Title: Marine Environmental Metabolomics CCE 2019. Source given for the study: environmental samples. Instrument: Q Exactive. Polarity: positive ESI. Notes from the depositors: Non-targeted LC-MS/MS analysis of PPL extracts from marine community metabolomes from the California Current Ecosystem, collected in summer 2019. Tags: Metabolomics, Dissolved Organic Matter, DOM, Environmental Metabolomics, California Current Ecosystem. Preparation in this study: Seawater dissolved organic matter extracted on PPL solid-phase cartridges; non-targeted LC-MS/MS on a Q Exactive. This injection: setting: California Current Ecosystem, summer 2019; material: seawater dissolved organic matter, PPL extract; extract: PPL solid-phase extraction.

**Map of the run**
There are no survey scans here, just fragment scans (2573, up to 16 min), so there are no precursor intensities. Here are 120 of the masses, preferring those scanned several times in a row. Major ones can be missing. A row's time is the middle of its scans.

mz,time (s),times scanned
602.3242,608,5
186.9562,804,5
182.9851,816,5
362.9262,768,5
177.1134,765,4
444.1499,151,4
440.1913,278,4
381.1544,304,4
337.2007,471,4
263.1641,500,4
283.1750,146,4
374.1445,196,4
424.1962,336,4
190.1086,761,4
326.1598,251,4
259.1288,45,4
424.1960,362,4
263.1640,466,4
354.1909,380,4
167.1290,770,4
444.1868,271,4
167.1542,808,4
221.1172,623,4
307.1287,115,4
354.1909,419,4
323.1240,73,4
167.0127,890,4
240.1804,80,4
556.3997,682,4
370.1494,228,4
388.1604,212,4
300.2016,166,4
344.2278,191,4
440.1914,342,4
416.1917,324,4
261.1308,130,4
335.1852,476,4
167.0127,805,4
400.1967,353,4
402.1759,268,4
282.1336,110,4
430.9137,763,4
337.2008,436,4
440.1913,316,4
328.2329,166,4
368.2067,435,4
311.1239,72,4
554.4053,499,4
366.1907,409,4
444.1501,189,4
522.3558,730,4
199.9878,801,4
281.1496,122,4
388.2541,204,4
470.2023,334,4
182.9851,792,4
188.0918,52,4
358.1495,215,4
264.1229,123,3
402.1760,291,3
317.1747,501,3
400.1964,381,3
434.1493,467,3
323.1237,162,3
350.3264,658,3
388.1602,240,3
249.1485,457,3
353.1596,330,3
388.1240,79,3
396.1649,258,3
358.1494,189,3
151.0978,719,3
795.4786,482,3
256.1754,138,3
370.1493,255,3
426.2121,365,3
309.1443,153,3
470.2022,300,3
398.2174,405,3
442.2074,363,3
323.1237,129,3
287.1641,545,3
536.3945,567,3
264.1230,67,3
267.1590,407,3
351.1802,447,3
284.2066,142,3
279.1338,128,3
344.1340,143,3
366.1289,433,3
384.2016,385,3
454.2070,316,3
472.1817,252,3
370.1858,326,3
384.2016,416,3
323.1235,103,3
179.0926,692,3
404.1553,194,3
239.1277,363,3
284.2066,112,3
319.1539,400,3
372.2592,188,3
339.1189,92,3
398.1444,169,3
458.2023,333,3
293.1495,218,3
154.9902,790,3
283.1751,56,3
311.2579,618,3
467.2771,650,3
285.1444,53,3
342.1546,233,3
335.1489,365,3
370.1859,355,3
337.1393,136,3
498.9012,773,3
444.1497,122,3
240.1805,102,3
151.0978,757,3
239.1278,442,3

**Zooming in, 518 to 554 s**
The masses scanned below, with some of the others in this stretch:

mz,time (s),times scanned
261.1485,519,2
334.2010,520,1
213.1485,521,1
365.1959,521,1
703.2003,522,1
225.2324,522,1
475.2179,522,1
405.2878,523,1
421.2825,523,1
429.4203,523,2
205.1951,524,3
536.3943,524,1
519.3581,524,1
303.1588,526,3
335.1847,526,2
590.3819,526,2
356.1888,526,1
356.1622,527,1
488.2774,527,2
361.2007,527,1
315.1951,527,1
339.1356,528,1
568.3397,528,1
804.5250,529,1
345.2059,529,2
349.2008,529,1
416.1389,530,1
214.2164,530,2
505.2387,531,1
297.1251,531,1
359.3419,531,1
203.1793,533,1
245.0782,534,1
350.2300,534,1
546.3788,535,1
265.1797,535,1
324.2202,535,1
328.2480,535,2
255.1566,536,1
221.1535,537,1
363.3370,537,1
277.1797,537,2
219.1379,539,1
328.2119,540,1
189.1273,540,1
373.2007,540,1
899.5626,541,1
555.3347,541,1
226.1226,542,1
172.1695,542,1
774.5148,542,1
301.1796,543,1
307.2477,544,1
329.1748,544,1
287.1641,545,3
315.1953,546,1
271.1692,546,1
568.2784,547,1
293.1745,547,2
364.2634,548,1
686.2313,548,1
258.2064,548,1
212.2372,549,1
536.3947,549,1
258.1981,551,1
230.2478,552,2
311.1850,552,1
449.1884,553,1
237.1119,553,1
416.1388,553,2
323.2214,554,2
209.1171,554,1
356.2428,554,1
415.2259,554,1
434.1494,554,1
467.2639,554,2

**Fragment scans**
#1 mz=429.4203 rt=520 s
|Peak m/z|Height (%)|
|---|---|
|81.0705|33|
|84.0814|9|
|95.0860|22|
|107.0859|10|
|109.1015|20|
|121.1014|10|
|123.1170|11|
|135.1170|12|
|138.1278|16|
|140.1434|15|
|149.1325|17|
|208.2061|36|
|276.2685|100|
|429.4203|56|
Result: [M+H]+ of C29H52N2; a weak lead is CC(C)=CCNCCCCN(CC=C(C)C)CC1C(C)=CCC2C(C)(C)CCCC12C or something close to it.
Possible structures for C29H52N2 [M+H]+ (probability): CC(C)=CCNCCCCN(CC=C(C)C)CC1C(C)=CCC2C(C)(C)CCCC12C (0.19); CC(C)=CCCC(C)=CCCC(C)=CCNCCCCNCC=C(C)CCC=C(C)C (in silico) (0.10); none of these (0.71)
Assigned peaks: 429.4203 = C29H53N2+ precursor; 276.2685 = C19H34N+; 208.2061 = C14H26N+; 149.1325 = C11H17+; 140.1434 = C9H18N+; 138.1278 = C9H16N+; 135.1170 = C10H15+; 123.1170 = C9H15+; 121.1014 = C9H13+; 109.1015 = C8H13+; 107.0859 = C8H11+; 95.0860 = C7H11+; 84.0814 = C5H10N+; 81.0705 = C6H9+

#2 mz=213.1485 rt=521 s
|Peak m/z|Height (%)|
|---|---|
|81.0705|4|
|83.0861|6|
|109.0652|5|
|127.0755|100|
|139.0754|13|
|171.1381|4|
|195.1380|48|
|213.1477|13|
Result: Ion formula C12H21O3+; adduct and structure open.
Assigned peaks: 213.1477 = C12H21O3+ precursor; 195.1380 = C12H19O2+ (H2O lost); 171.1381 = C10H19O2+ (C2H2O lost); 139.0754 = C8H11O2+ (C4H10O lost); 127.0755 = C7H11O2+ (C5H10O lost); 109.0652 = C7H9O+; 83.0861 = C6H11+; 81.0705 = C6H9+

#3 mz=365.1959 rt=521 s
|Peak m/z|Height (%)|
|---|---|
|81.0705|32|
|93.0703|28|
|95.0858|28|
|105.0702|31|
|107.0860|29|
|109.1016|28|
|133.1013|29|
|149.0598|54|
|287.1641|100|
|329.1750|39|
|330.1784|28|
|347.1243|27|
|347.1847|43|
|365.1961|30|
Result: C20H29O6+; most likely C20H28O6 as [M+H]+. No structure assigned.
Possible structures for C20H28O6 [M+H]+ (probability): CC(=O)OC1CCC(C)(C)C2(O)C(O)C3C(=O)C4=C(CC3CC12)OCC4 (0.09); COC(=O)C1(C)CCCC2(C)C1CCC1(O)OC12CCC1=CCOC1=O (0.04); none of these (0.87)
Assigned peaks: 365.1961 = C20H29O6+ precursor; 329.1750 = C20H25O4+ (2 H2O lost); 287.1641 = C18H23O3+ (C2H6O3 lost); 149.0598 = C9H9O2+; 109.1016 = C8H13+; 107.0860 = C8H11+; 105.0702 = C8H9+; 95.0858 = C7H11+; 93.0703 = C7H9+; 81.0705 = C6H9+

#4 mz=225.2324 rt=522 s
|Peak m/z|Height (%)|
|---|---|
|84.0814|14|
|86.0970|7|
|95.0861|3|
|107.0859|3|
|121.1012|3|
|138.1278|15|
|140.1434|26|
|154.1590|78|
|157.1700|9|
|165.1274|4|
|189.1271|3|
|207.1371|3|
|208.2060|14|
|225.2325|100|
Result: C14H29N2+; most likely C14H28N2 as [M+H]+. No structure assigned.
Assigned peaks: 225.2325 = C14H29N2+ precursor; 208.2060 = C14H26N+ (NH3 lost); 157.1700 = C9H21N2+ (C5H8 lost); 154.1590 = C10H20N+ (C4H9N lost); 140.1434 = C9H18N+ (C5H11N lost); 138.1278 = C9H16N+ (C5H13N lost); 121.1012 = C9H13+; 86.0970 = C5H12N+; 84.0814 = C5H10N+

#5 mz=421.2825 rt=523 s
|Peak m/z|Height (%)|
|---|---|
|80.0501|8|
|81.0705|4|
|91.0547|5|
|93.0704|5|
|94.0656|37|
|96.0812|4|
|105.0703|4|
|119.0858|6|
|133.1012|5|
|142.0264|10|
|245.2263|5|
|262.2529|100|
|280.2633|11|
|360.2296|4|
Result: C20H42N2O5P+; most likely C20H41N2O5P as [M+H]+. No structure assigned.
Possible structures for C20H41N2O5P [M+H]+ (probability): CCCCCCCCCC=CCCC=CC(O)C(N)COP(=O)(O)OCCN (in silico) (0.16); none of these (0.84)
Assigned peaks: 360.2296 = C18H35NO4P+ (C2H7NO lost); 280.2633 = C18H34NO+; 262.2529 = C18H32N+; 245.2263 = C18H29+; 142.0264 = C2H9NO4P+; 119.0858 = C9H11+; 105.0703 = C8H9+; 94.0656 = C6H8N+; 93.0704 = C7H9+; 91.0547 = C7H7+; 81.0705 = C6H9+; 80.0501 = C5H6N+

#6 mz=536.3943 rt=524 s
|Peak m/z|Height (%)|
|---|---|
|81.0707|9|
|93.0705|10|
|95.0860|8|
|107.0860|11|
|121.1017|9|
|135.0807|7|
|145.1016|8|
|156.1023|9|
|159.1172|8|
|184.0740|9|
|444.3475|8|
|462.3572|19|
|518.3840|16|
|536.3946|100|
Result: Neutral losses: H2O to 518.3840. By mass alone: 159.1172 C12H15+, 156.1023 C8H14NO2+, 135.0807 C9H11O+, 121.1017 C9H13+, 107.0860 C8H11+, 95.0860 C7H11+, 93.0705 C7H9+.

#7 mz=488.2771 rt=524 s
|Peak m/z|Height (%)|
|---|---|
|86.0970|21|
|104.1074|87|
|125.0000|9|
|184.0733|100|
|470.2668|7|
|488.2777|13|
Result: [M+H]+ of LPC 16:4, C24H42NO7P (rule-based lipid annotation).
Assigned peaks: 488.2777 = C24H43NO7P+ precursor; 470.2668 = C24H41NO6P+ (H2O lost); 184.0733 = C5H15NO4P+; 125.0000 = C2H6O4P+; 104.1074 = C5H14NO+; 86.0970 = C5H12N+

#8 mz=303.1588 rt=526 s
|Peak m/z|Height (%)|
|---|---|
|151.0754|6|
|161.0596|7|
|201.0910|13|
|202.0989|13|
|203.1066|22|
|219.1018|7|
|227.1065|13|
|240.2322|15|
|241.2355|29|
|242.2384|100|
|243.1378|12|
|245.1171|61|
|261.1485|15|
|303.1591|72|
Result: Ion formula C18H23O4+; adduct and structure open.
Assigned peaks: 303.1591 = C18H23O4+ precursor; 261.1485 = C16H21O3+ (C2H2O lost); 245.1171 = C15H17O3+ (C3H6O lost); 243.1378 = C16H19O2+ (C2H4O2 lost); 227.1065 = C15H15O2+ (C3H8O2 lost); 219.1018 = C13H15O3+ (C5H8O lost); 203.1066 = C13H15O2+; 202.0989 = C13H14O2+•; 201.0910 = C13H13O2+; 161.0596 = C10H9O2+; 151.0754 = C9H11O2+

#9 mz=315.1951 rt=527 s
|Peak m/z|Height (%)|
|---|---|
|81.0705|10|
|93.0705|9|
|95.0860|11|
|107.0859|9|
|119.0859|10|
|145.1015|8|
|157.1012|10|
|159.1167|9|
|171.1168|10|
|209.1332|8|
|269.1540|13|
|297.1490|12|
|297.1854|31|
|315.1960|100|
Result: Ion formula C20H27O3+; adduct and structure open.
Assigned peaks: 315.1960 = C20H27O3+ precursor; 297.1854 = C20H25O2+ (H2O lost); 269.1540 = C18H21O2+ (C2H6O lost); 209.1332 = C16H17+; 171.1168 = C13H15+; 159.1167 = C12H15+; 157.1012 = C12H13+; 119.0859 = C9H11+; 107.0859 = C8H11+; 95.0860 = C7H11+; 93.0705 = C7H9+; 81.0705 = C6H9+

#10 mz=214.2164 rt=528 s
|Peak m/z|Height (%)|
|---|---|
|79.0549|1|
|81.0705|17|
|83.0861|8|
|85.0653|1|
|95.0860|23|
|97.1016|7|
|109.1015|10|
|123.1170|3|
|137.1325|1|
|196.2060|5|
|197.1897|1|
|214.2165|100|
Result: Ion formula C13H28NO+; adduct and structure open.
Assigned peaks: 214.2165 = C13H28NO+ precursor; 196.2060 = C13H26N+ (H2O lost); 109.1015 = C8H13+; 97.1016 = C7H13+; 95.0860 = C7H11+; 83.0861 = C6H11+; 81.0705 = C6H9+; 79.0549 = C6H7+

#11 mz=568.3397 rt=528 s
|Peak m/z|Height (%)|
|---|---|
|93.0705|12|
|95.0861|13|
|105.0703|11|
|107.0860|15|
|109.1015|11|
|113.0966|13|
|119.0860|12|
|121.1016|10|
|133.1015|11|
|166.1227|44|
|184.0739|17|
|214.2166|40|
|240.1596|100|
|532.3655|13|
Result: Tentative formulas, best first: C30H51NO7P+ 0.59. The first would be C30H50NO7P as [M+H]+. Assuming C30H51NO7P+: fragments: 240.1596 C13H22NO3+, 214.2166 C13H28NO+, 184.0739 C5H15NO4P+, 166.1227 C10H16NO+, 121.1016 C9H13+, 119.0860 C9H11+, 113.0966 C7H13O+, 109.1015 C8H13+, 107.0860 C8H11+, 105.0703 C8H9+, 95.0861 C7H11+, 93.0705 C7H9+.

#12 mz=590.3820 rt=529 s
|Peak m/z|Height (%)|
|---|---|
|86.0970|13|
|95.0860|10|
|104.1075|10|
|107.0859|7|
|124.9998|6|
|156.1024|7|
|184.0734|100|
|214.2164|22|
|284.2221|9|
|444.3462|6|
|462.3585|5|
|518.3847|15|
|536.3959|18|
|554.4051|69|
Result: Best ion formula, uncertain: C30H57NO8P+.
Assigned peaks: 462.3585 = C28H48NO4+; 284.2221 = C16H30NO3+; 214.2164 = C13H28NO+; 184.0734 = C5H15NO4P+; 156.1024 = C8H14NO2+; 124.9998 = C2H6O4P+; 107.0859 = C8H11+; 104.1075 = C5H14NO+; 95.0860 = C7H11+; 86.0970 = C5H12N+

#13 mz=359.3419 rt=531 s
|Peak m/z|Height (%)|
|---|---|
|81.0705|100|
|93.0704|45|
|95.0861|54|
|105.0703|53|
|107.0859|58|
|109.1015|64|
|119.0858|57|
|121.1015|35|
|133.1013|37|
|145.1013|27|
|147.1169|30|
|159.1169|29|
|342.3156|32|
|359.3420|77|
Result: C24H43N2+; most likely C24H42N2 as [M+H]+. No structure assigned.
Assigned peaks: 359.3420 = C24H43N2+ precursor; 342.3156 = C24H40N+ (NH3 lost); 159.1169 = C12H15+; 147.1169 = C11H15+; 121.1015 = C9H13+; 119.0858 = C9H11+; 109.1015 = C8H13+; 107.0859 = C8H11+; 105.0703 = C8H9+; 95.0861 = C7H11+; 93.0704 = C7H9+; 81.0705 = C6H9+

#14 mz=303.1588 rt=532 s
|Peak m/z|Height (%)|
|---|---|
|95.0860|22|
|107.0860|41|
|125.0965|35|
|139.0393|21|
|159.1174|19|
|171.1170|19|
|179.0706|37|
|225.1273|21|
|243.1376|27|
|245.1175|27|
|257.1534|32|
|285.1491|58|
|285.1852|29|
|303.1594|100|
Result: Ion formula C18H23O4+; adduct and structure open.
Assigned peaks: 303.1594 = C18H23O4+ precursor; 285.1491 = C18H21O3+ (H2O lost); 257.1534 = C17H21O2+ (CH2O2 lost); 245.1175 = C15H17O3+ (C3H6O lost); 243.1376 = C16H19O2+ (C2H4O2 lost); 225.1273 = C16H17O+ (C2H6O3 lost); 179.0706 = C10H11O3+; 171.1170 = C13H15+; 159.1174 = C12H15+; 139.0393 = C7H7O3+; 125.0965 = C8H13O+; 107.0860 = C8H11+; 95.0860 = C7H11+

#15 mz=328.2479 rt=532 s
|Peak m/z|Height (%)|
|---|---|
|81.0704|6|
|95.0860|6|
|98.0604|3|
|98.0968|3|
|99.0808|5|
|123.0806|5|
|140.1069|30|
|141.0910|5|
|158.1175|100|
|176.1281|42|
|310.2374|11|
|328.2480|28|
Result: C18H33NO4, [M+H]+: CC(C)CC1NC(=O)CCCCCCCC(C)OC(=O)CC1O or an isomer (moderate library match).
Assigned peaks: 328.2480 = C18H34NO4+ precursor; 176.1281 = C8H18NO3+; 158.1175 = C8H16NO2+; 140.1069 = C8H14NO+; 123.0806 = C8H11O+

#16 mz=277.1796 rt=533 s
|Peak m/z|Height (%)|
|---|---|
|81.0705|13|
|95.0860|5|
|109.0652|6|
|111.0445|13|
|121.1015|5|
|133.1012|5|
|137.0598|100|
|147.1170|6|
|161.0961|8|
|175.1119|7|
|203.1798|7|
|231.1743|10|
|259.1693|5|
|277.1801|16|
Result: Ion formula C17H25O3+; adduct and structure open.
Assigned peaks: 277.1801 = C17H25O3+ precursor; 259.1693 = C17H23O2+ (H2O lost); 231.1743 = C16H23O+ (CH2O2 lost); 203.1798 = C15H23+ (C2H2O3 lost); 175.1119 = C12H15O+; 161.0961 = C11H13O+; 147.1170 = C11H15+; 137.0598 = C8H9O2+; 121.1015 = C9H13+; 111.0445 = C6H7O2+; 109.0652 = C7H9O+; 95.0860 = C7H11+; 81.0705 = C6H9+

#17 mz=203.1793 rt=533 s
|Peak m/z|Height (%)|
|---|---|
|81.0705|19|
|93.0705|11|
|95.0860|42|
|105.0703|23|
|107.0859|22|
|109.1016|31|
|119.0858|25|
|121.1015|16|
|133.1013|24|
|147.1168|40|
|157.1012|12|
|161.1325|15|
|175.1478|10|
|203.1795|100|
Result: Ion formula C15H23+; adduct and structure open.
Assigned peaks: 203.1795 = C15H23+ precursor; 175.1478 = C13H19+ (C2H4 lost); 161.1325 = C12H17+ (C3H6 lost); 147.1168 = C11H15+ (C4H8 lost); 121.1015 = C9H13+ (C6H10 lost); 119.0858 = C9H11+ (C6H12 lost); 109.1016 = C8H13+ (C7H10 lost); 107.0859 = C8H11+ (C7H12 lost); 105.0703 = C8H9+ (C7H14 lost); 95.0860 = C7H11+; 93.0705 = C7H9+; 81.0705 = C6H9+

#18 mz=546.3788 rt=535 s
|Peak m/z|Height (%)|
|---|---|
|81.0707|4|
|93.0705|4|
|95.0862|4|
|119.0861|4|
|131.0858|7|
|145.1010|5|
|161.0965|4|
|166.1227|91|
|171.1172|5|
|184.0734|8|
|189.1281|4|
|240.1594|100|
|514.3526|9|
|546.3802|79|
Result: Best ion formula, uncertain: C32H52NO6+.
Assigned peaks: 546.3802 = C32H52NO6+ precursor; 514.3526 = C31H48NO5+ (CH4O lost); 240.1594 = C13H22NO3+; 171.1172 = C13H15+; 166.1227 = C10H16NO+; 131.0858 = C10H11+; 95.0862 = C7H11+; 93.0705 = C7H9+

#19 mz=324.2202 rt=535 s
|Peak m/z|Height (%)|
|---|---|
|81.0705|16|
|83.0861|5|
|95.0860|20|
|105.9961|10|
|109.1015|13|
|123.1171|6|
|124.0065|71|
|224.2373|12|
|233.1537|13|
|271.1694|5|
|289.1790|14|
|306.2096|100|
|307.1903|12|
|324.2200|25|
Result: C15H34NO4S+; most likely C15H33NO4S as [M+H]+. No structure assigned.
Possible structures for C15H33NO4S [M+H]+ (probability): CCCCCCCCCCCCC(O)C(N)CS(=O)(=O)O (in silico) (0.13); CC(C)CCCCCCCCCC(O)C(N)CS(=O)(=O)O (in silico) (0.03); none of these (0.84)
Assigned peaks: 324.2200 = C15H34NO4S+ precursor; 306.2096 = C15H32NO3S+ (H2O lost); 224.2373 = C15H30N+; 124.0065 = C2H6NO3S+; 123.1171 = C9H15+; 109.1015 = C8H13+; 105.9961 = C2H4NO2S+; 95.0860 = C7H11+; 83.0861 = C6H11+; 81.0705 = C6H9+

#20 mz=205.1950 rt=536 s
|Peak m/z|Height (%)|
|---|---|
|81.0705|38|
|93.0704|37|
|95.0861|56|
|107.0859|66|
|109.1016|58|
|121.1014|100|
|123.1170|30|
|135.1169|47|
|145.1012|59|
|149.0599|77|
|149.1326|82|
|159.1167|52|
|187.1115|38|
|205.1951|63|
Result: Ion formula C15H25+; adduct and structure open.
Assigned peaks: 205.1951 = C15H25+ precursor; 149.1326 = C11H17+ (C4H8 lost); 135.1169 = C10H15+ (C5H10 lost); 123.1170 = C9H15+ (C6H10 lost); 121.1014 = C9H13+ (C6H12 lost); 109.1016 = C8H13+ (C7H12 lost); 107.0859 = C8H11+ (C7H14 lost); 95.0861 = C7H11+; 93.0704 = C7H9+; 81.0705 = C6H9+

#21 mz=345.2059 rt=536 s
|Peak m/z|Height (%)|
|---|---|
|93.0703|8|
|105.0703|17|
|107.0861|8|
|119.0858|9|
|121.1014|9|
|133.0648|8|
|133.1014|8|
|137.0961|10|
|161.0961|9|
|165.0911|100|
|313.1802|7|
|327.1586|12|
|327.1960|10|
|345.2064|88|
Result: Ion formula C21H29O4+; adduct and structure open.
Assigned peaks: 345.2064 = C21H29O4+ precursor; 327.1960 = C21H27O3+ (H2O lost); 313.1802 = C20H25O3+ (CH4O lost); 165.0911 = C10H13O2+; 161.0961 = C11H13O+; 137.0961 = C9H13O+; 133.0648 = C9H9O+; 121.1014 = C9H13+; 119.0858 = C9H11+; 107.0861 = C8H11+; 105.0703 = C8H9+; 93.0703 = C7H9+

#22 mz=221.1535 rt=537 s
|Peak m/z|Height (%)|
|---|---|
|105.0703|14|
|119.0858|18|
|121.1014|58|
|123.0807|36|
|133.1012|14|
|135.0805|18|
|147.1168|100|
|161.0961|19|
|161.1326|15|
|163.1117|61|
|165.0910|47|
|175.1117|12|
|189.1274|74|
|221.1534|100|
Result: Ion formula C14H21O2+; adduct and structure open.
Assigned peaks: 221.1534 = C14H21O2+ precursor; 189.1274 = C13H17O+ (CH4O lost); 175.1117 = C12H15O+ (C2H6O lost); 165.0910 = C10H13O2+ (C4H8 lost); 163.1117 = C11H15O+ (C3H6O lost); 161.1326 = C12H17+ (C2H4O2 lost); 161.0961 = C11H13O+ (C3H8O lost); 147.1168 = C11H15+ (C3H6O2 lost); 135.0805 = C9H11O+ (C5H10O lost); 123.0807 = C8H11O+ (C6H10O lost); 121.1014 = C9H13+; 119.0858 = C9H11+; 105.0703 = C8H9+

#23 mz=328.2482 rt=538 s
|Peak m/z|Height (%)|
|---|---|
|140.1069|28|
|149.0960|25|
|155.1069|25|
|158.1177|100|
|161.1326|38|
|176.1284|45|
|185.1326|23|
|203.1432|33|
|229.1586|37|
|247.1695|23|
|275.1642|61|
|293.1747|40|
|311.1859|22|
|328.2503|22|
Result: [M+H]+ of C18H33NO4; probably CC(C)CC1NC(=O)CCCCCCCC(C)OC(=O)CC1O or a near isomer.
Assigned peaks: 328.2503 = C18H34NO4+ precursor; 247.1695 = C16H23O2+; 229.1586 = C16H21O+; 176.1284 = C8H18NO3+; 161.1326 = C12H17+; 158.1177 = C8H16NO2+; 155.1069 = C9H15O2+; 149.0960 = C10H13O+; 140.1069 = C8H14NO+

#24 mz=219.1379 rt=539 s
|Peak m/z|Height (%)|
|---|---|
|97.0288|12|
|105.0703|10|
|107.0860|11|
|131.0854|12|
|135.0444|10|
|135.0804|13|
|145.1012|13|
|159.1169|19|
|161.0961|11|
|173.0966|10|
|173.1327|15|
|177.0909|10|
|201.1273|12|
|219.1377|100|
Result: Ion formula C14H19O2+; adduct and structure open.
Assigned peaks: 219.1377 = C14H19O2+ precursor; 201.1273 = C14H17O+ (H2O lost); 177.0909 = C11H13O2+ (C3H6 lost); 173.1327 = C13H17+ (CH2O2 lost); 173.0966 = C12H13O+ (C2H6O lost); 161.0961 = C11H13O+ (C3H6O lost); 159.1169 = C12H15+ (C2H4O2 lost); 135.0804 = C9H11O+ (C5H8O lost); 135.0444 = C8H7O2+ (C6H12 lost); 131.0854 = C10H11+ (C4H8O2 lost); 107.0860 = C8H11+; 105.0703 = C8H9+; 97.0288 = C5H5O2+

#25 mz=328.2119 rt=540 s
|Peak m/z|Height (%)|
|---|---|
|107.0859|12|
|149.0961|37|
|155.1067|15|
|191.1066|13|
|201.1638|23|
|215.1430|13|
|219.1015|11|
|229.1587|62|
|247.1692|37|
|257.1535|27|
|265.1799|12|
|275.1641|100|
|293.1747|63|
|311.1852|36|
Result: Ion formula C17H30NO5+; adduct and structure open.
Assigned peaks: 311.1852 = C17H27O5+ (NH3 lost); 293.1747 = C17H25O4+ (H2O + NH3 lost); 275.1641 = C17H23O3+ (2 H2O + NH3 lost); 265.1799 = C16H25O3+ (CH5NO2 lost); 257.1535 = C17H21O2+; 247.1692 = C16H23O2+; 229.1587 = C16H21O+; 215.1430 = C15H19O+; 201.1638 = C15H21+; 155.1067 = C9H15O2+; 149.0961 = C10H13O+; 107.0859 = C8H11+

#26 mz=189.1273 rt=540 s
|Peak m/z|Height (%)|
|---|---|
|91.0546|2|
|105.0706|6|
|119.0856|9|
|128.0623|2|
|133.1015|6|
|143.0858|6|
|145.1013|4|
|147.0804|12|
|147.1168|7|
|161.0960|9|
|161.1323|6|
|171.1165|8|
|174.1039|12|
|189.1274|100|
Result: Ion formula C13H17O+; adduct and structure open.
Assigned peaks: 189.1274 = C13H17O+ precursor; 174.1039 = C12H14O+•; 171.1165 = C13H15+ (H2O lost); 161.1323 = C12H17+ (CO lost); 161.0960 = C11H13O+ (C2H4 lost); 147.1168 = C11H15+ (C2H2O lost); 147.0804 = C10H11O+ (C3H6 lost); 143.0858 = C11H11+ (C2H6O lost); 128.0623 = C10H8+•; 119.0856 = C9H11+ (C4H6O lost); 105.0706 = C8H9+ (C5H8O lost); 91.0546 = C7H7+ (C6H10O lost)

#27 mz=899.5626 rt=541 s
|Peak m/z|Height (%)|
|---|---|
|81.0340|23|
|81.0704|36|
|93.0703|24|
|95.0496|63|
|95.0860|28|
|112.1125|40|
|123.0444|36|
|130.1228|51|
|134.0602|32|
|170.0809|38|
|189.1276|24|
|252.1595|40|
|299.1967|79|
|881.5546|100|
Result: Best ion formula, uncertain: C50H79N2O12+.
Assigned peaks: 881.5546 = C50H77N2O11+ (H2O lost); 299.1967 = C15H27N2O4+; 252.1595 = C14H22NO3+; 189.1276 = C13H17O+; 170.0809 = C8H12NO3+; 134.0602 = C8H8NO+; 130.1228 = C7H16NO+; 123.0444 = C7H7O2+; 112.1125 = C7H14N+; 95.0860 = C7H11+; 95.0496 = C6H7O+; 93.0703 = C7H9+; 81.0704 = C6H9+; 81.0340 = C5H5O+

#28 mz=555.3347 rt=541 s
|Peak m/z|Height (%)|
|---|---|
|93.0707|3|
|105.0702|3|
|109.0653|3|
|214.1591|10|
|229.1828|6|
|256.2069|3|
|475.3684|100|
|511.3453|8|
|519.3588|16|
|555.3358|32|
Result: Tentative formulas, best first: C33H48ClN2O3+ 0.10. Neutral losses: HCl to 519.3588, HPO3 to 475.3684.

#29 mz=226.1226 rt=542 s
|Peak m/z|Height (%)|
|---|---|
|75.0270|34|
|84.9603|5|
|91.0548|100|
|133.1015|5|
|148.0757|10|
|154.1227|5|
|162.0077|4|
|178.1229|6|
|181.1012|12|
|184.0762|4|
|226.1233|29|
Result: Ion formula C15H16NO+; adduct and structure open.
Assigned peaks: 226.1233 = C15H16NO+ precursor; 184.0762 = C12H10NO+ (C3H6 lost); 181.1012 = C14H13+ (CH3NO lost); 148.0757 = C9H10NO+ (C6H6 lost); 91.0548 = C7H7+

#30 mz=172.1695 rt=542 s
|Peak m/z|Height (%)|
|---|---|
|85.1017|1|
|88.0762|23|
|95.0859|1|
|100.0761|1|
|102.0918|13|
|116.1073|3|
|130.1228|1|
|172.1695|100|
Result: C10H22NO+; most likely C10H21NO as [M+H]+. No structure assigned.
Possible structures for C10H21NO [M+H]+ (probability): Decanamide, CCCCCCCCCC(N)=O (0.20); none of these (0.80)
Assigned peaks: 172.1695 = C10H22NO+ precursor; 116.1073 = C6H14NO+ (C4H8 lost); 102.0918 = C5H12NO+ (C5H10 lost); 100.0761 = C5H10NO+ (C5H12 lost); 88.0762 = C4H10NO+ (C6H12 lost)

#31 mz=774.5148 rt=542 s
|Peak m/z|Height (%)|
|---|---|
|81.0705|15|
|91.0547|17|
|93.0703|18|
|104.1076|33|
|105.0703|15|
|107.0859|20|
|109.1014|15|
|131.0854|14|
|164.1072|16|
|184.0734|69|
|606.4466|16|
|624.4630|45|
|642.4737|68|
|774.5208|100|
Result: Neutral losses: C5H8O4 to 642.4737. By mass alone: 164.1072 C10H14NO+, 131.0854 C10H11+, 109.1014 C8H13+, 107.0859 C8H11+, 105.0703 C8H9+, 104.1076 C5H14NO+, 93.0703 C7H9+, 91.0547 C7H7+, 81.0705 C6H9+.

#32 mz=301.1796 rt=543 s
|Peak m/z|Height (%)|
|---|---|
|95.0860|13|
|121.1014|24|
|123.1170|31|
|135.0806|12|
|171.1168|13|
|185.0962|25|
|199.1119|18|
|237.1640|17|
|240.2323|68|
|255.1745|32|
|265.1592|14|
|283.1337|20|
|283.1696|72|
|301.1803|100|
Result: Ion formula C19H25O3+; adduct and structure open.
Assigned peaks: 301.1803 = C19H25O3+ precursor; 283.1696 = C19H23O2+ (H2O lost); 265.1592 = C19H21O+ (2 H2O lost); 255.1745 = C18H23O+ (CH2O2 lost); 237.1640 = C18H21+ (CH2O2 + H2O lost); 199.1119 = C14H15O+; 185.0962 = C13H13O+; 171.1168 = C13H15+; 135.0806 = C9H11O+; 123.1170 = C9H15+; 121.1014 = C9H13+; 95.0860 = C7H11+

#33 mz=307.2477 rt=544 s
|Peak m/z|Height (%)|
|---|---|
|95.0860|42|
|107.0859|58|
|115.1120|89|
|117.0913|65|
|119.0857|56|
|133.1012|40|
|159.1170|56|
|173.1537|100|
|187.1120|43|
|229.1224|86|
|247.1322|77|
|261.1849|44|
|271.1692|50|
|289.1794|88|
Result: C16H35O5+; most likely C16H34O5 as [M+H]+. No structure assigned.
Possible structures for C16H34O5 [M+H]+ (probability): CCCCOCC(C)OCC(C)OCC(C)OCC(C)O (0.09); 2-[2-[2-(2-butoxypropoxy)propoxy]propoxy]propan-1-ol, CCCCOC(C)COC(C)COC(C)COC(C)CO (0.04); none of these (0.87)
Assigned peaks: 173.1537 = C10H21O2+; 159.1170 = C12H15+; 119.0857 = C9H11+; 117.0913 = C6H13O2+; 115.1120 = C7H15O+; 107.0859 = C8H11+; 95.0860 = C7H11+

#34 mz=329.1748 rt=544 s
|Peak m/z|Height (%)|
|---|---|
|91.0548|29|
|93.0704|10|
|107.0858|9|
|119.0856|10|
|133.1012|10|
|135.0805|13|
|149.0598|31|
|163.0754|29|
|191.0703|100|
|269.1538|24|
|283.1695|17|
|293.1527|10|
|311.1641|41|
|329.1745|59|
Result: Ion formula C20H25O4+; adduct and structure open.
Assigned peaks: 329.1745 = C20H25O4+ precursor; 311.1641 = C20H23O3+ (H2O lost); 283.1695 = C19H23O2+ (CH2O2 lost); 269.1538 = C18H21O2+ (C2H4O2 lost); 191.0703 = C11H11O3+; 163.0754 = C10H11O2+; 149.0598 = C9H9O2+; 135.0805 = C9H11O+; 119.0856 = C9H11+; 107.0858 = C8H11+; 93.0704 = C7H9+; 91.0548 = C7H7+

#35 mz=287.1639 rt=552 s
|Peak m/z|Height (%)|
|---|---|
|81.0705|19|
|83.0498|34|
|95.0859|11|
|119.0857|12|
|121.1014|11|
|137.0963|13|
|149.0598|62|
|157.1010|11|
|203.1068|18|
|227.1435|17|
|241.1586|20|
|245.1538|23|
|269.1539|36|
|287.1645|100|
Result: Ion formula C18H23O3+; adduct and structure open.
Assigned peaks: 287.1645 = C18H23O3+ precursor; 269.1539 = C18H21O2+ (H2O lost); 245.1538 = C16H21O2+ (C2H2O lost); 241.1586 = C17H21O+ (CH2O2 lost); 227.1435 = C16H19O+ (C2H4O2 lost); 203.1068 = C13H15O2+ (C5H8O lost); 157.1010 = C12H13+; 149.0598 = C9H9O2+; 137.0963 = C9H13O+; 121.1014 = C9H13+; 119.0857 = C9H11+; 95.0859 = C7H11+; 83.0498 = C5H7O+; 81.0705 = C6H9+

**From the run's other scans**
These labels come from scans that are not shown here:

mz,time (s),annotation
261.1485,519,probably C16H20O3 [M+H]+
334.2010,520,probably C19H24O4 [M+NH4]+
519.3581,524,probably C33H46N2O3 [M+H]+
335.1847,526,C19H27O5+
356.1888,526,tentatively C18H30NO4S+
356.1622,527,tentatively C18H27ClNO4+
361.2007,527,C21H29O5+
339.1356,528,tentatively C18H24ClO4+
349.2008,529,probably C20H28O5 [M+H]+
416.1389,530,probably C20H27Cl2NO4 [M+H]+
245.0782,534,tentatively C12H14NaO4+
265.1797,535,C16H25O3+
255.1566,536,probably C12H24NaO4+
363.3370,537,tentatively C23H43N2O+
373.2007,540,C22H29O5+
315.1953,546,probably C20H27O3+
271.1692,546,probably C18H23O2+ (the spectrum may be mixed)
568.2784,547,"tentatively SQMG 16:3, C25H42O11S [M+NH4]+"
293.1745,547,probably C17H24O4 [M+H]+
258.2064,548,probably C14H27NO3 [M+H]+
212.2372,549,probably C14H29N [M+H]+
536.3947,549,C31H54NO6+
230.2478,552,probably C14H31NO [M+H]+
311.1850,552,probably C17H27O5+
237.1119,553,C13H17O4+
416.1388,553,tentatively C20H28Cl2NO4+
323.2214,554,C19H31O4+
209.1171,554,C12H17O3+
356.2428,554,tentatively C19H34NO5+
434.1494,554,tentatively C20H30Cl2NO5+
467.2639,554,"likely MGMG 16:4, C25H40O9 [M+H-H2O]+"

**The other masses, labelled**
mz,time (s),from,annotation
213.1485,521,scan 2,C12H21O3+
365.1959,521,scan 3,probably C20H28O6 [M+H]+
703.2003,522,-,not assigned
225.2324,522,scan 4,probably C14H28N2 [M+H]+
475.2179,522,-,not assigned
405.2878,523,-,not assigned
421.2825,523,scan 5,probably C20H41N2O5P [M+H]+
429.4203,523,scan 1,"tentatively CC(C)=CCNCCCCN(CC=C(C)C)CC1C(C)=CCC2C(C)(C)CCCC12C or an isomer, C29H52N2 [M+H]+"
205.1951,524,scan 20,C15H25+
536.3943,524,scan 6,not assigned
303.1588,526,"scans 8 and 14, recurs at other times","C18H23O4+ (perhaps background, or a peak's tail)"
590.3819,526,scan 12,tentatively C30H57NO8P+
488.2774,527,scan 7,"LPC 16:4, C24H42NO7P [M+H]+"
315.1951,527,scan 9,C20H27O3+
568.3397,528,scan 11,not assigned
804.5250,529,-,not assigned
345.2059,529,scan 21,C21H29O4+
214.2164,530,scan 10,C13H28NO+
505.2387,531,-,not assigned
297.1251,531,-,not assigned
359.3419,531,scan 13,probably C24H42N2 [M+H]+
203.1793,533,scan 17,C15H23+
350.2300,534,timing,probably [M+Na]+ of the molecule that gives 328.2480 (likely CC(C)CC1NC(=O)CCCCCCCC(C)OC(=O)CC1O or an isomer)
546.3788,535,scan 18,tentatively C32H52NO6+
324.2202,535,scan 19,probably C15H33NO4S [M+H]+
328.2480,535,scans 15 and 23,"likely CC(C)CC1NC(=O)CCCCCCCC(C)OC(=O)CC1O or an isomer, C18H33NO4 [M+H]+"
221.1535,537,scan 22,C14H21O2+
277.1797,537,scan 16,C17H25O3+
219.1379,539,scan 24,C14H19O2+
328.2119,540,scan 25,C17H30NO5+
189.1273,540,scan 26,C13H17O+
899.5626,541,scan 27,tentatively C50H79N2O12+
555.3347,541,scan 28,not assigned
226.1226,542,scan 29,C15H16NO+
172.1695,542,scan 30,probably C10H21NO [M+H]+
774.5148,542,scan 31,not assigned
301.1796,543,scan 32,C19H25O3+
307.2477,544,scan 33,probably C16H34O5 [M+H]+
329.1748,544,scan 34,C20H25O4+
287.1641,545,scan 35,C18H23O3+
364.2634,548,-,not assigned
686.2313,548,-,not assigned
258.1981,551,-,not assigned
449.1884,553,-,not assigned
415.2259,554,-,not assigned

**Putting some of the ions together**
- At 535 s, 2 masses probably come from one molecule, likely CC(C)CC1NC(=O)CCCCCCCC(C)OC(=O)CC1O or an isomer (C18H33NO4): 328.2480 [M+H]+ and 350.2300 [M+Na]+.